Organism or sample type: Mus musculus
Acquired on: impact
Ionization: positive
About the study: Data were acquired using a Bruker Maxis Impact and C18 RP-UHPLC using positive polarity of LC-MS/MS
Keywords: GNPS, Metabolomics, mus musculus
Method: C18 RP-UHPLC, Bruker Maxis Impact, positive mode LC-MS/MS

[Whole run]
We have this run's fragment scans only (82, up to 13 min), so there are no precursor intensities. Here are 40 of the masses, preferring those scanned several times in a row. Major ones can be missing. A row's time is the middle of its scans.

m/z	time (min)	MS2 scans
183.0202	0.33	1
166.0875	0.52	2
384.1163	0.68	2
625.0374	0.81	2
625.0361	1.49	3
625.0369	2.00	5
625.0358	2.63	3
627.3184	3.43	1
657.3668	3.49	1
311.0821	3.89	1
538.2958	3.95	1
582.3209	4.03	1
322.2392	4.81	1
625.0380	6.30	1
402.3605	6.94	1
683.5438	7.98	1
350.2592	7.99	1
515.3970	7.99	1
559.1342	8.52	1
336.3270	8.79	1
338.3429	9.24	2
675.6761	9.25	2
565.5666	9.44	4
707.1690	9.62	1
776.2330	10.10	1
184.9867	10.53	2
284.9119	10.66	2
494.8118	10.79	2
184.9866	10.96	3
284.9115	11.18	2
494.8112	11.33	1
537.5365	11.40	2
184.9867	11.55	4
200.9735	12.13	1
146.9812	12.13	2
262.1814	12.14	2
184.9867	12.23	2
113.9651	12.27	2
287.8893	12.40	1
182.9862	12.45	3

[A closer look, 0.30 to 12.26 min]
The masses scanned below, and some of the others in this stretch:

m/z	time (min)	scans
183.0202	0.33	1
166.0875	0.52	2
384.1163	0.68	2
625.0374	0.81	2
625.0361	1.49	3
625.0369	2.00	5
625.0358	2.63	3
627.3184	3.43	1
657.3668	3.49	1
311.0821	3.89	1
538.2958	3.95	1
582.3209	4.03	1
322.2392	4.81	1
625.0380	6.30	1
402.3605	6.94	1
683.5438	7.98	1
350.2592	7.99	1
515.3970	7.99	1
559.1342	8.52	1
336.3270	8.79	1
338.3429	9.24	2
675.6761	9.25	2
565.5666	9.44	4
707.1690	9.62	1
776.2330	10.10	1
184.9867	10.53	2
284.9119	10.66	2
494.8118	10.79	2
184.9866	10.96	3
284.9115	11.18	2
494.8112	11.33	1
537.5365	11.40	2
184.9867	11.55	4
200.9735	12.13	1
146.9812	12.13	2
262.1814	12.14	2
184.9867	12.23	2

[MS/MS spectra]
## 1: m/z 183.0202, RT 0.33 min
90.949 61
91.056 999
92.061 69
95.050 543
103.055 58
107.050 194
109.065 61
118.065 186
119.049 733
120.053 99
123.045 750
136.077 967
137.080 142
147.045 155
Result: Unassigned.

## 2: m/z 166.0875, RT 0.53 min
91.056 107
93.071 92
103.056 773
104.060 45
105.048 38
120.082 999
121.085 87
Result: Ion formula probably C9H12NO2+. A better scan would help confirm this.

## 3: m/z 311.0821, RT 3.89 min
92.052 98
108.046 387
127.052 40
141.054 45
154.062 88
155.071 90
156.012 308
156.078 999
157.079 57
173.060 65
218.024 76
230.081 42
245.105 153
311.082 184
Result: [M+H]+ of C12H14N4O4S, probably Sulfadimethoxine, COc1cc(NS(=O)(=O)c2ccc(N)cc2)nc(OC)n1. Confidence 0.79. Likely class: Benzene and substituted derivatives.
Peaks:
- 311.082: C12H15N4O4S+ (precursor)
- 245.105: C12H13N4O2+
- 218.024: C6H8N3O4S+ from *S(=O)(=O)Nc1cc(OC)nc(OC)n1
- 156.012: C6H6NO2S+ from *S(=O)(=O)c1ccc(N)cc1
- 155.071: C8H11O3+
- 141.054: C7H9O3+
- 92.052: C3H10NS+
Chance of each structure for C12H14N4O4S [M+H]+:
- 0.79 Sulfadimethoxine, COc1cc(NS(=O)(=O)c2ccc(N)cc2)nc(OC)n1
- 0.09 sulphamoprine, COc1cc(OC)nc(NS(=O)(=O)c2ccc(N)cc2)n1
- 0.05 Sulfadoxine, COc1ncnc(NS(=O)(=O)c2ccc(N)cc2)c1OC
- 0.07 something else

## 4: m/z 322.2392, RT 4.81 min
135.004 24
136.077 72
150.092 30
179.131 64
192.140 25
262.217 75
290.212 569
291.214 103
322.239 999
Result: Tentatively methyl 12-(5-hydroxy-6-methyl-2-pyridinyl)dodecanoate, COC(=O)CCCCCCCCCCCc1ccc(O)c(C)n1 or a related isomer (C19H31NO3, [M+H]+). Confidence 0.51.
Peaks:
- 322.239: C19H32NO3+ (precursor)
- 290.212: C18H28NO2+
- 262.217: C17H28NO+
- 179.131: C11H17NO+•
- 150.092: C9H12NO+
- 136.077: C8H10NO+
Chance of each structure for C19H31NO3 [M+H]+:
- 0.27 methyl 12-(5-hydroxy-6-methyl-2-pyridinyl)dodecanoate, COC(=O)CCCCCCCCCCCc1ccc(O)c(C)n1
- 0.73 something else

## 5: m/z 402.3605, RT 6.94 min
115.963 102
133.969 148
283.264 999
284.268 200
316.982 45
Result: Ion formula probably C23H48NO4+. Confidence 0.69.
Peaks:
- 283.264: C18H35O2+
Chance of each structure:
- 0.24 2-hexadecanoyloxyethyl-bis(2-hydroxyethyl)-methylazanium, CCCCCCCCCCCCCCCC(=O)OCC[N+](C)(CCO)CCO as [M]+
- 0.05 2-[2-[2-(methylamino)ethoxy]ethoxy]ethyl hexadecanoate, CCCCCCCCCCCCCCCC(=O)OCCOCCOCCNC as [M+H]+
- 0.71 something else

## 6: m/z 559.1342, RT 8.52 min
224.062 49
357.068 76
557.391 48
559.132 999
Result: Reads as siloxane background ion. A better scan would help confirm this. Confidence 0.93.

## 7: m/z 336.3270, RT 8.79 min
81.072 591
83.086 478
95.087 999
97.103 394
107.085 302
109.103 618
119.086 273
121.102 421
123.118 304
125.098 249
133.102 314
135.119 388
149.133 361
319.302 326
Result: The ion is C22H42NO+. A better scan would help confirm this.

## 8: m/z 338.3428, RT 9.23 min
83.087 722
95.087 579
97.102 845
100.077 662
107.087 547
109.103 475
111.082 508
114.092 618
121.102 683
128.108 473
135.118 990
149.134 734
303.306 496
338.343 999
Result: The ion is C22H44NO+. A better scan would help confirm this.

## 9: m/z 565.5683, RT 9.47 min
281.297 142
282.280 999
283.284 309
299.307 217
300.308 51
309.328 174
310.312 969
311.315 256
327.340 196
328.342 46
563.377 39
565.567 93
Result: Ion formula probably C36H73N2O2+. The call may need more than this one scan. Confidence 0.79.
Peaks:
- 565.567: C36H73N2O2+ (precursor)
- 310.312: C20H40NO+
- 299.307: C18H39N2O+
- 282.280: C18H36NO+
Chance of each structure for C36H72N2O2 [M+H]+:
- 0.11 N-[2-(hexadecanoylamino)ethyl]octadecanamide, CCCCCCCCCCCCCCCCCC(=O)NCCNC(=O)CCCCCCCCCCCCCCC
- 0.05 CCCCCCCCCCCCCCCC(=O)NCCN(CC)C(=O)CCCCCCCCCCCCCCC (in silico)
- 0.84 something else

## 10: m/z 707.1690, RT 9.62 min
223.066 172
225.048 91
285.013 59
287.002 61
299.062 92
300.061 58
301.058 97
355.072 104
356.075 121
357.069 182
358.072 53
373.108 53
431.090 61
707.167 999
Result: Reads as siloxane background ion. A better scan would help confirm this. Confidence 0.93.

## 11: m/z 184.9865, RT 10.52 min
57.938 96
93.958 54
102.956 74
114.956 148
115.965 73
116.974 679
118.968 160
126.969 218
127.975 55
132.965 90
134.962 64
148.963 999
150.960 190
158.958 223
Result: Reads as inorganic or metal-containing ion. Confidence 0.80.

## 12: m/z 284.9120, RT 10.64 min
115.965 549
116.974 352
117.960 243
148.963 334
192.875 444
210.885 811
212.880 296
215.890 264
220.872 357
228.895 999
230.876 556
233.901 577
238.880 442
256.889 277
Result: Reads as inorganic or metal-containing ion. Confidence 0.80.

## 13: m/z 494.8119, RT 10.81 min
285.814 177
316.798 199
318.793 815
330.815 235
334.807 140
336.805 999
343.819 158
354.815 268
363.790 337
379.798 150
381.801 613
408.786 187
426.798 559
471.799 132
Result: Reads as inorganic or metal-containing ion. Confidence 0.80.

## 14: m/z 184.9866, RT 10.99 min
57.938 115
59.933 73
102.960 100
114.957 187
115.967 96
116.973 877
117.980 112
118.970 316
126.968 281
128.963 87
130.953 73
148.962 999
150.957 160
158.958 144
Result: Reads as inorganic or metal-containing ion. Confidence 0.80.

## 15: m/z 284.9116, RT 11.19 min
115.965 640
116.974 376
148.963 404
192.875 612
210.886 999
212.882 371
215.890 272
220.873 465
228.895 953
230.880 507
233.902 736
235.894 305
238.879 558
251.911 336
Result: Reads as inorganic or metal-containing ion. Confidence 0.80.

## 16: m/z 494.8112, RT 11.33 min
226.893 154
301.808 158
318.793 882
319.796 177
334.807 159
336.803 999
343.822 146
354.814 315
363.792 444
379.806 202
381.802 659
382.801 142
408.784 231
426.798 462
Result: Reads as inorganic or metal-containing ion. Confidence 0.80.

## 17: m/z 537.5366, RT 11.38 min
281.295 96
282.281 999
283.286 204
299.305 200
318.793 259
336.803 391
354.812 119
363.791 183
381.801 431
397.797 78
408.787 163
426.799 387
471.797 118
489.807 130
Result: Tentatively N-[2-(hexadecanoylamino)ethyl]hexadecanamide, CCCCCCCCCCCCCCCC(=O)NCCNC(=O)CCCCCCCCCCCCCCC or a related isomer (C34H68N2O2, [M+H]+). Some main peaks are unassigned, so the spectrum may be mixed.

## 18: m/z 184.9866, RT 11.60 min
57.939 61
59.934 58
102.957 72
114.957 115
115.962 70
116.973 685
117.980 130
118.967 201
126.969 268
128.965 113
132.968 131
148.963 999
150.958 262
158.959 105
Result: Reads as inorganic or metal-containing ion. Confidence 0.80.

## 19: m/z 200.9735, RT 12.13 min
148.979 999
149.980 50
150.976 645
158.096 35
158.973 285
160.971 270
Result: Reads as inorganic or metal-containing ion. Confidence 0.80.

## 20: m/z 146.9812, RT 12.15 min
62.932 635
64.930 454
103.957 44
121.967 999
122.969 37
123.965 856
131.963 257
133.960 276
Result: Reads as inorganic or metal-containing ion. Confidence 0.80.

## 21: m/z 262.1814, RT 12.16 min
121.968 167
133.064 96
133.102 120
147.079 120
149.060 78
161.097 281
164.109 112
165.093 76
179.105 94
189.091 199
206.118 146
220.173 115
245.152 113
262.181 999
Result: The ion is C16H24NO2+. A better scan would help confirm this.

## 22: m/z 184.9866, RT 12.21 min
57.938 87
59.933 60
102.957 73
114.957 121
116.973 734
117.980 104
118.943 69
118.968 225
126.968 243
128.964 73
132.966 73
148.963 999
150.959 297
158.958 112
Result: Reads as inorganic or metal-containing ion. Confidence 0.80.

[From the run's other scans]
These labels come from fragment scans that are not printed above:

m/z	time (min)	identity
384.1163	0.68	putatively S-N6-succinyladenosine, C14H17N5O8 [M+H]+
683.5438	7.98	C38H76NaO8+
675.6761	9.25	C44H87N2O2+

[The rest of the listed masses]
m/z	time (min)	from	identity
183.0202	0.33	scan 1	unknown
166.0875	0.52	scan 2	tentatively C9H12NO2+
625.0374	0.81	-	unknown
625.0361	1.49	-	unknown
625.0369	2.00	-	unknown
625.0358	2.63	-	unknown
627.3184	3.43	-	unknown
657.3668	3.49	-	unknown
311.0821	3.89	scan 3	likely Sulfadimethoxine, C12H14N4O4S [M+H]+, often an added standard
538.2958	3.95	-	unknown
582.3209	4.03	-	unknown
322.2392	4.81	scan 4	tentatively methyl 12-(5-hydroxy-6-methyl-2-pyridinyl)dodecanoate or an isomer, C19H31NO3 [M+H]+
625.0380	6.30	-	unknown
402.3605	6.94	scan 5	tentatively C23H48NO4+
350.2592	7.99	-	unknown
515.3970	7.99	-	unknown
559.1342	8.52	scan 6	probably a siloxane background ion
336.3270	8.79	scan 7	probably C22H42NO+
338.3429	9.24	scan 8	probably C22H44NO+
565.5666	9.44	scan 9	tentatively C36H73N2O2+
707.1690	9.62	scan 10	probably a siloxane background ion
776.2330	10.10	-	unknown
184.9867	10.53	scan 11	probably an inorganic or metal-containing ion
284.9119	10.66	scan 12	probably an inorganic or metal-containing ion
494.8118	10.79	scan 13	probably an inorganic or metal-containing ion
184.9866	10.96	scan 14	probably an inorganic or metal-containing ion
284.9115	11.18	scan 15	probably an inorganic or metal-containing ion
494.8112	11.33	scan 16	probably an inorganic or metal-containing ion
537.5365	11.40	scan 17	tentatively N-[2-(hexadecanoylamino)ethyl]hexadecanamide or an isomer, C34H68N2O2 [M+H]+ (the spectrum may be mixed), usually a lab contaminant
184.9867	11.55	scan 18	probably an inorganic or metal-containing ion
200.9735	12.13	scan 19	probably an inorganic or metal-containing ion
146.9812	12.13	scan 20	probably an inorganic or metal-containing ion
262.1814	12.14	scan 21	probably C16H24NO2+
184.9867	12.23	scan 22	probably an inorganic or metal-containing ion